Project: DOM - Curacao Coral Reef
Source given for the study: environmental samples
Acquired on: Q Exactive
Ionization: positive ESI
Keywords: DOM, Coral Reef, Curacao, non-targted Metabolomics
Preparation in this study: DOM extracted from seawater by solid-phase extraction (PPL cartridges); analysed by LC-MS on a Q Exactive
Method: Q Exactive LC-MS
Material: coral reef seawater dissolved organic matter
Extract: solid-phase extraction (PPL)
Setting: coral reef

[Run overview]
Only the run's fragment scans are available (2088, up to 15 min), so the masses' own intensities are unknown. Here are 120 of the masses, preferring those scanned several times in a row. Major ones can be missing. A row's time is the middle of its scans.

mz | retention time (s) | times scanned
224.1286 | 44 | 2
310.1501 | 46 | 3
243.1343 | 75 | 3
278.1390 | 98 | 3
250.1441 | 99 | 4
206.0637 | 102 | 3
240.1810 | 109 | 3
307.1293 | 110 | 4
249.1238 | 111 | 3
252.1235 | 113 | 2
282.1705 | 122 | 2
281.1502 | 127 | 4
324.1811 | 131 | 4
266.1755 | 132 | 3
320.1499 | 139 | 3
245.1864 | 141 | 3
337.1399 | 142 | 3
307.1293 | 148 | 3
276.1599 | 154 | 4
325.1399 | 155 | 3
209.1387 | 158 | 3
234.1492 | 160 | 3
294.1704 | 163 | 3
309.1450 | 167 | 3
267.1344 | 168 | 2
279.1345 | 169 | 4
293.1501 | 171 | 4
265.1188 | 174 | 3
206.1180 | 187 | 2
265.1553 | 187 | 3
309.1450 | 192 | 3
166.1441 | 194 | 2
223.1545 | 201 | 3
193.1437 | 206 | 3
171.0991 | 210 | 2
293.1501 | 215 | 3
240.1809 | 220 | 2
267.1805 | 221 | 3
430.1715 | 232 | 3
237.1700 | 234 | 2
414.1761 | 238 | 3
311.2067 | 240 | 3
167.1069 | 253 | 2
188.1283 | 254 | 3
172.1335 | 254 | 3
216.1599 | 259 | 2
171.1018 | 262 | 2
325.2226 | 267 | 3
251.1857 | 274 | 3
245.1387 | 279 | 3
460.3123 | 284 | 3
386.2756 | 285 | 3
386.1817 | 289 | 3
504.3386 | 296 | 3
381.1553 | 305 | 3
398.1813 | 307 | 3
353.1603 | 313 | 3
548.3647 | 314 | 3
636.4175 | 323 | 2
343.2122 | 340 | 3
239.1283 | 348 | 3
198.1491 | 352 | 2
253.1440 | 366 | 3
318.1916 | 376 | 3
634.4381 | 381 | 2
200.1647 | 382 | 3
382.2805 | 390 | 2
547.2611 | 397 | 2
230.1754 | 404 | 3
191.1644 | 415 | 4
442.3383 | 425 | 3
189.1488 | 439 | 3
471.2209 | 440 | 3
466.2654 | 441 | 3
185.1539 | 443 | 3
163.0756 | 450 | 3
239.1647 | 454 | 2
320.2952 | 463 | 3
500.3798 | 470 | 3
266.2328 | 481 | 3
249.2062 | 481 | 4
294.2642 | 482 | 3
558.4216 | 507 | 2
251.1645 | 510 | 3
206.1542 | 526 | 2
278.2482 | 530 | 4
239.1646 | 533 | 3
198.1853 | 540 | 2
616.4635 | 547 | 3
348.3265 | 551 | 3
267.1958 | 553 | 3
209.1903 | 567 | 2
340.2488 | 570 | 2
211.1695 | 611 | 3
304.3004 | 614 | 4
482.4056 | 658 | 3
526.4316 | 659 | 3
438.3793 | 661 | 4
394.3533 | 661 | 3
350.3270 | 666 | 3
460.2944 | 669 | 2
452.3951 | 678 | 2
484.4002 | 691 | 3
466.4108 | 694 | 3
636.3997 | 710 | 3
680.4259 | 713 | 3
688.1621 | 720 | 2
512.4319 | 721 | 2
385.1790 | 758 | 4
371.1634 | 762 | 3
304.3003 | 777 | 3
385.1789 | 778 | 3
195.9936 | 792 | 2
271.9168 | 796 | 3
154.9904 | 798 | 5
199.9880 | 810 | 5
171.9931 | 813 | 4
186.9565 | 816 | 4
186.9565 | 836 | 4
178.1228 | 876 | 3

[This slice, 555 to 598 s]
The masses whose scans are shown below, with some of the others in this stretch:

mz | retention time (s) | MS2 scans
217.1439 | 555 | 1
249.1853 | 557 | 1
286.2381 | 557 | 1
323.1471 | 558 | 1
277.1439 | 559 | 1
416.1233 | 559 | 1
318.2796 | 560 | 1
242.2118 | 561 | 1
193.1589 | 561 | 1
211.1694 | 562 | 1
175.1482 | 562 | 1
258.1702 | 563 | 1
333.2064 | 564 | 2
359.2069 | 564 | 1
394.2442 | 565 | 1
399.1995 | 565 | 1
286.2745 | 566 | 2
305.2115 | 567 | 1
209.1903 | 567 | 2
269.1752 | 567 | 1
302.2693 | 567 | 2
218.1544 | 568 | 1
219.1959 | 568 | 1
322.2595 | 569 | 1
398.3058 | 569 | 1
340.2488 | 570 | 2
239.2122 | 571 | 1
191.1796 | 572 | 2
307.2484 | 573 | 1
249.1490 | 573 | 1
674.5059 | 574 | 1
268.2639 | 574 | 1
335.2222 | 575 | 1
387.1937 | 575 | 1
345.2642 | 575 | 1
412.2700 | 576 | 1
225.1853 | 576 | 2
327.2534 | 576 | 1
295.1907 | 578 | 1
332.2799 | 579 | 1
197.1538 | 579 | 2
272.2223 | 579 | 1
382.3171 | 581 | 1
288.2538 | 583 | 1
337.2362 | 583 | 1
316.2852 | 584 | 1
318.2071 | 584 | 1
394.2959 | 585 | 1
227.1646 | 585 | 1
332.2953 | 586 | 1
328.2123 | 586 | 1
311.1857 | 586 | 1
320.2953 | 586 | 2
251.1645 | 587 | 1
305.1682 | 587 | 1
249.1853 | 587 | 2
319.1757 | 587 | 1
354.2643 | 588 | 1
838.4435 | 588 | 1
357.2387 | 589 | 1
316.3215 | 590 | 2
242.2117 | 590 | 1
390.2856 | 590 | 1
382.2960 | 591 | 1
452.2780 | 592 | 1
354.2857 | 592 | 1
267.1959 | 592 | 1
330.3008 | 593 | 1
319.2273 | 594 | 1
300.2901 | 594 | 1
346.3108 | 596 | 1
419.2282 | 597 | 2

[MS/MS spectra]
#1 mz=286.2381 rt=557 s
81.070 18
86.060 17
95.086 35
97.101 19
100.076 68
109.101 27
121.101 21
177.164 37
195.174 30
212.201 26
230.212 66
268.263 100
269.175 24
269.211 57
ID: Mass differences fit NH3 to 269.211, C3H9NO2 to 195.174. Fragment formulas: 230.212 C13H28NO2+, 100.076 C5H10NO+. The ion is C16H32NO3+. Estimated probability 0.97.

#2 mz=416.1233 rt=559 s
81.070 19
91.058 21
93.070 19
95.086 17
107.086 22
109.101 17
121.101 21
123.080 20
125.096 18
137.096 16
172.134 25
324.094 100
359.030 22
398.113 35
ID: Mass differences fit H2O to 398.113. Fragments with one fitting formula: 172.134 C9H18NO2+, 123.080 C8H11O+, 121.101 C9H13+, 107.086 C8H11+, 81.070 C6H9+.

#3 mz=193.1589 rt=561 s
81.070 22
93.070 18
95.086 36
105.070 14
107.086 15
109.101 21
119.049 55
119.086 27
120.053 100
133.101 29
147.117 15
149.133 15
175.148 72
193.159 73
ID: Mass differences fit H2O to 175.148, C2H6O to 147.117. The ion is C13H21O+. Possibly formed in the source. Estimated probability 1.00.

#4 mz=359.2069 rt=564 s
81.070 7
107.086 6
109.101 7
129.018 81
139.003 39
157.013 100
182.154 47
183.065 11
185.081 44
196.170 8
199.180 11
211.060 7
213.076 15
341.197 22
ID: C18H31O7+; most likely C18H30O7 as [M+H]+. No structure assigned. Estimated probability 0.89. Class: Carboxylic acids and derivatives.

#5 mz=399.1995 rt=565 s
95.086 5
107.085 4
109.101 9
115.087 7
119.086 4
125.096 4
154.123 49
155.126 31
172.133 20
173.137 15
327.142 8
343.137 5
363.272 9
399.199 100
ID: Mass differences fit C4H8 to 343.137. The ion is C18H32NaO8+. Another ion of the same compound would help confirm this. Much of the strong signal is not assigned to this ion.

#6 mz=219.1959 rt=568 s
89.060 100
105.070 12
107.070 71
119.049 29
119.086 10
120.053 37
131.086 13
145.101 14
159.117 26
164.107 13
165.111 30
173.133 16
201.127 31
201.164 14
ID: Fragments with one fitting formula: 107.070 C4H11O3+, 89.060 C4H9O2+. Possible markers: 89.060 (polyethylene glycol unit).

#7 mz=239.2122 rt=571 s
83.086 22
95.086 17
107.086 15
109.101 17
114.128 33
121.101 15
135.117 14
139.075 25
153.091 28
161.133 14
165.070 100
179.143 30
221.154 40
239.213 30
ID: Best ion formula, uncertain: C14H27N2O+. Another ion of the same compound would help confirm this. Estimated probability 0.84.

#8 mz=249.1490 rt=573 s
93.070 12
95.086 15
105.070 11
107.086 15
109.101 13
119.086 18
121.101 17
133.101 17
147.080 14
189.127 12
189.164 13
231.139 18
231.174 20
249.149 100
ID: Mass differences fit H2O to 231.139, C2H4O2 to 189.127. The ion is C15H21O3+. Estimated probability 1.00.

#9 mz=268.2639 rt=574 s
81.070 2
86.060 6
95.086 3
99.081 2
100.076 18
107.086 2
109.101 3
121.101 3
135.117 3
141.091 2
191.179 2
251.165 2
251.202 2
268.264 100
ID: C17H34NO+; most likely C17H33NO as [M+H]+. No structure assigned. Estimated probability 0.83.

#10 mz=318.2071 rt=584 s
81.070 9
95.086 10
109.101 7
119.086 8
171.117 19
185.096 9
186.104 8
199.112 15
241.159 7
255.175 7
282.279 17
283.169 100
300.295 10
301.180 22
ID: The ion is C19H28NO3+. Estimated probability 1.00.

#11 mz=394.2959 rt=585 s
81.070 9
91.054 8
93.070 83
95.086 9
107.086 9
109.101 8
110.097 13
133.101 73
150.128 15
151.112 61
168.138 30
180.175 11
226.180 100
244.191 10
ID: Peaks explained: 226.180 C13H24NO2+, 151.112 C10H15O+, 133.101 C10H13+, 93.070 C7H9+. The ion is C23H40NO4+. Estimated probability 0.97. Class: Fatty Acyls.

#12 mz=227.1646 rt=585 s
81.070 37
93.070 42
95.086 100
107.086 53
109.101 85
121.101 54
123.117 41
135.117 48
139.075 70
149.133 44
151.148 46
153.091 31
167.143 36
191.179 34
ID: C13H23O3+; most likely C13H22O3 as [M+H]+. No structure assigned. Estimated probability 0.82.

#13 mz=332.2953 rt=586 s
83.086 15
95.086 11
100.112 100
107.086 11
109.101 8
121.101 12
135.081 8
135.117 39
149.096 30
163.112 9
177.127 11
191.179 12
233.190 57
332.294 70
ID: Fragment formulas: 233.190 C16H25O+, 149.096 C10H13O+, 135.117 C10H15+, 100.112 C6H14N+. C22H38NO+; most likely C22H37NO as [M+H]+. No structure assigned. Estimated probability 0.81.

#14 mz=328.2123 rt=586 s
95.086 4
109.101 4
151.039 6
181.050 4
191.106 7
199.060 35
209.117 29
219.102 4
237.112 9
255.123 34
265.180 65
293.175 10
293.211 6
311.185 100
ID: Fragment formulas: 311.185 C17H27O5+, 265.180 C16H25O3+. C17H30NO5+; most likely C17H26O5 as [M+NH4]+. No structure assigned. Estimated probability 0.95.

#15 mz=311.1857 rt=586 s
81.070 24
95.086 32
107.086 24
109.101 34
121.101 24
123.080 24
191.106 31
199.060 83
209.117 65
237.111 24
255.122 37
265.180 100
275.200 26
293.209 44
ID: Appears at about the same time as scan 14, and the two masses fit one molecule, C17H26O5, as [M+NH4]+ there and [M+H]+ here. That would make the ion C17H27O5+.

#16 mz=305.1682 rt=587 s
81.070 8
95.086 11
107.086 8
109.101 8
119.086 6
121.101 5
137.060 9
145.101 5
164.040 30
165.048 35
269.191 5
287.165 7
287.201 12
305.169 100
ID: Mass differences fit HCl to 269.191. Fragments with one fitting formula: 119.086 C9H11+, 109.101 C8H13+, 107.086 C8H11+, 95.086 C7H11+, 81.070 C6H9+.

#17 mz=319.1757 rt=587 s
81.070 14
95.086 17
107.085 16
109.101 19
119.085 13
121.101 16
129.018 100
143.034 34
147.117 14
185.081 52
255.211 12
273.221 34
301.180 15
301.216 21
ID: C15H27O7+; most likely C15H26O7 as [M+H]+. No structure assigned. Estimated probability 0.89.

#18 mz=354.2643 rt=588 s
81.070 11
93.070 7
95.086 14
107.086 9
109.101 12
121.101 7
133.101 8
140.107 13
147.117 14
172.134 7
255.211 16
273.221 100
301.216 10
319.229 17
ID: Fragments: 273.221 C19H29O+, 255.211 C19H27+, 95.086 C7H11+. C20H36NO4+; most likely C20H32O4 as [M+NH4]+. No structure assigned. Estimated probability 0.93.

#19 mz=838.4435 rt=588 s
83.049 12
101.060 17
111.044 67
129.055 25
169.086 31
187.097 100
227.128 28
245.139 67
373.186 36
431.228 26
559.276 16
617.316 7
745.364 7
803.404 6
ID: Fragments: 373.186 C18H29O8+, 245.139 C12H21O5+, 227.128 C12H19O4+, 187.097 C9H15O4+, 169.086 C9H13O3+, 111.044 C6H7O2+. C39H68NO18+; most likely C39H64O18 as [M+NH4]+. No structure assigned. Estimated probability 0.82.

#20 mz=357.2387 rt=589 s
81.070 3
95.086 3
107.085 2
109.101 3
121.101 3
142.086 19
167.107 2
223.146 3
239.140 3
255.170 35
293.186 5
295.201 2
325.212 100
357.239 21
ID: Mass differences fit CH4O to 325.212. Assigned product ions: 325.212 C17H29N2O4+, 293.186 C16H25N2O3+, 255.170 C13H23N2O3+, 142.086 C7H12NO2+. C18H33N2O5+; most likely C18H32N2O5 as [M+H]+. No structure assigned. Estimated probability 0.71.

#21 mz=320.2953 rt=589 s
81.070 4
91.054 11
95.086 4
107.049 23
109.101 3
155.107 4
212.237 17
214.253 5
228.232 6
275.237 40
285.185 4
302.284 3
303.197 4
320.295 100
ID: Assigned product ions: 275.237 C19H31O+, 107.049 C7H7O+. The ion is C21H38NO+. Estimated probability 0.94.

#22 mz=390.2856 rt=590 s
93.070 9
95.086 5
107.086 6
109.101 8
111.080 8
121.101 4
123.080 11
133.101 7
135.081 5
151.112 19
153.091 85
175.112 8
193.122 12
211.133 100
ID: C20H40NO6+; most likely C20H36O6 as [M+NH4]+. No structure assigned. Estimated probability 0.87.

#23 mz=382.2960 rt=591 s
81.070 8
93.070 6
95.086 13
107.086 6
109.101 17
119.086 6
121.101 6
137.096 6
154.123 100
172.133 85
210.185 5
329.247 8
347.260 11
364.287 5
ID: Peaks explained: 329.247 C22H33O2+, 172.133 C9H18NO2+, 154.123 C9H16NO+, 109.101 C8H13+, 95.086 C7H11+, 81.070 C6H9+. The ion is C22H40NO4+. Estimated probability 0.99.

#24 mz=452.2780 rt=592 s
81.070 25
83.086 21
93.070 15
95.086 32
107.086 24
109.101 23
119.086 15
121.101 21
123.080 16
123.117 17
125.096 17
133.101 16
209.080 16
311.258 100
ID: Lipid: LPE 16:1 (C21H42NO7P, [M+H]+). Double-bond position and branching are not determined.

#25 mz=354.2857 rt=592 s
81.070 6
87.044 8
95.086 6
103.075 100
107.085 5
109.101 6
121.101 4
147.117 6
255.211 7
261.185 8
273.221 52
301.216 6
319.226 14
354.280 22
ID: C17H40NO6+; most likely C17H36O6 as [M+NH4]+. No structure assigned. A better scan would help confirm this. Estimated probability 0.83.
Ranked candidates for C17H36O6 [M+NH4]+:
- CCCCOCCOCCOCOCCOCCOCCCC: 0.39
- CC(C)COCCOCCOCOCCOCCOCC(C)C: 0.10
- other: 0.51

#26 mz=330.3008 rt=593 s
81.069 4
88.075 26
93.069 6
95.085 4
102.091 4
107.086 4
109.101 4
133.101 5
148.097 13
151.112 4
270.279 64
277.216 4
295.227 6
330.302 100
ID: Assigned ions: 270.279 C17H36NO+, 148.097 C6H14NO3+. The ion is C19H40NO3+. Estimated probability 0.99.

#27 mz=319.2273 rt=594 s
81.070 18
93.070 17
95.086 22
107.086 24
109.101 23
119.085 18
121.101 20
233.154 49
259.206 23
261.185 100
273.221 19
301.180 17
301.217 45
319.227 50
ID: The ion is C20H31O3+. Possibly formed in the source. Estimated probability 1.00.

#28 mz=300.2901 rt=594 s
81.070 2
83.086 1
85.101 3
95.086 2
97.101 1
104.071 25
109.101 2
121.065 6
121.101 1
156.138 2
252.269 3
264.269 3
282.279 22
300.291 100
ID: C18H38NO2+; most likely C18H37NO2 as [M+H]+. No structure assigned. Estimated probability 0.73.

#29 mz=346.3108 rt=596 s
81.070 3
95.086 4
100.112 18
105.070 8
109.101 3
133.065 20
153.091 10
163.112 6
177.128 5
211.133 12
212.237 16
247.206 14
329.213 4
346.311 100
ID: Fragments: 247.206 C17H27O+, 212.237 C14H30N+, 133.065 C9H9O+, 100.112 C6H14N+. The ion is C23H40NO+. Estimated probability 0.97.

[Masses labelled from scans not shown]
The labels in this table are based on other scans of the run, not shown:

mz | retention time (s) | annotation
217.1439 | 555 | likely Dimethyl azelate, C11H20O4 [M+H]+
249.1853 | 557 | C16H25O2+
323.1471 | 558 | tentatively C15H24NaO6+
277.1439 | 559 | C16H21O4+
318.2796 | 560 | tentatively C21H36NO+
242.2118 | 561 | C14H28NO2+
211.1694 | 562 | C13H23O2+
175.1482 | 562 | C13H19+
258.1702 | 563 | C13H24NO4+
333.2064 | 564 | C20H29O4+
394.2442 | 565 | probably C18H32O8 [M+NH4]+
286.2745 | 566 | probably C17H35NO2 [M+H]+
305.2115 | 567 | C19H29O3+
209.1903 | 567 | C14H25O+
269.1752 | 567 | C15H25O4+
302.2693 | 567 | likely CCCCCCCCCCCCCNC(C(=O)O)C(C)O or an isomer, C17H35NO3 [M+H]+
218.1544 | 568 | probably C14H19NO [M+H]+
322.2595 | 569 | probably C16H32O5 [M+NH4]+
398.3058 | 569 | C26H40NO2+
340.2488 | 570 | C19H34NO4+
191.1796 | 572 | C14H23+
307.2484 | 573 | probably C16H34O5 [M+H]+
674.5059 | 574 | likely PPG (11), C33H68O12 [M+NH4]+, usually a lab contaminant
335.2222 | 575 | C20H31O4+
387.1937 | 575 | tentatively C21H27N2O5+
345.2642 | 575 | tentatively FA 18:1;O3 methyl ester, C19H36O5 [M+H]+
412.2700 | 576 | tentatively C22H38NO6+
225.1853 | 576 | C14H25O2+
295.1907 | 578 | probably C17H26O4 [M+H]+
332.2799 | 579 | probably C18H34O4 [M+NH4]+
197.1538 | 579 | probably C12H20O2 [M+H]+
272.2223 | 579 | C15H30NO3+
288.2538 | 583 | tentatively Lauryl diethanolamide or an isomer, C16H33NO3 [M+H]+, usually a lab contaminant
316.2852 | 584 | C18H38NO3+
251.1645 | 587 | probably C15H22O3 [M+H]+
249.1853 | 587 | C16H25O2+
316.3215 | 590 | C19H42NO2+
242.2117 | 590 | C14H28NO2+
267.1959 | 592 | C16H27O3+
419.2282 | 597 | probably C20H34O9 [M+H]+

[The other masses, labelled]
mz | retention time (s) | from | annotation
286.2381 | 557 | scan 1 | C16H32NO3+
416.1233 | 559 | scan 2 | no label
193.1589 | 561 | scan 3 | C13H21O+
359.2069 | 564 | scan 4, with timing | probably [M+H-H2O]+ of the molecule that gives 394.2442 (C18H32O8)
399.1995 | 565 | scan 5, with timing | probably [M+Na]+ of the molecule that gives 394.2442 (C18H32O8)
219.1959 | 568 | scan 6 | no label
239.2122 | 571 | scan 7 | tentatively C14H27N2O+
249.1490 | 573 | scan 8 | C15H21O3+
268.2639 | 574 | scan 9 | probably C17H33NO [M+H]+
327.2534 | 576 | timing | probably [M+H-H2O]+ of the molecule that gives 345.2642 (tentatively FA 18:1;O3 methyl ester)
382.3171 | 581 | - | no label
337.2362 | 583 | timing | probably [M+Na]+ of the molecule that gives 332.2799 (C18H34O4)
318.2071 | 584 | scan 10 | C19H28NO3+
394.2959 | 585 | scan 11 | C23H40NO4+
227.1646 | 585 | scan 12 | probably C13H22O3 [M+H]+
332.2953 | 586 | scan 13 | probably C22H37NO [M+H]+
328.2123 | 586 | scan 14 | probably C17H26O5 [M+NH4]+
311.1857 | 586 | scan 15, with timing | probably [M+H]+ of the molecule that gives 328.2123 (C17H26O5)
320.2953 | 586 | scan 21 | C21H38NO+
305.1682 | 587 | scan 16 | no label
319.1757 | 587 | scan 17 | probably C15H26O7 [M+H]+
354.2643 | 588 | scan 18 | probably C20H32O4 [M+NH4]+
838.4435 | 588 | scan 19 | probably C39H64O18 [M+NH4]+
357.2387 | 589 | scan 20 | probably C18H32N2O5 [M+H]+
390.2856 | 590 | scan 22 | probably C20H36O6 [M+NH4]+
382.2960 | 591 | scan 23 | C22H40NO4+
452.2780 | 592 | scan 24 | LPE 16:1, C21H42NO7P [M+H]+
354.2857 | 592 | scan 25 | probably C17H36O6 [M+NH4]+
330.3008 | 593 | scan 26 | C19H40NO3+
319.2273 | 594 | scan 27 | C20H31O3+
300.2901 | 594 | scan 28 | probably C18H37NO2 [M+H]+
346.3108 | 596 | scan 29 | C23H40NO+

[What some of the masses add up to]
- At 565 s, 3 masses probably come from one molecule, C18H32O8: 394.2442 [M+NH4]+, 399.1995 [M+Na]+ and 359.2069 [M+H-H2O]+.
- At 575 s, 2 masses probably come from one molecule, tentatively FA 18:1;O3 methyl ester (C19H36O5): 345.2642 [M+H]+ and 327.2534 [M+H-H2O]+.
- At 579 s, 2 masses probably come from one molecule, C18H34O4: 332.2799 [M+NH4]+ and 337.2362 [M+Na]+.
- At 586 s, 2 masses probably come from one molecule, C17H26O5: 328.2123 [M+NH4]+ and 311.1857 [M+H]+.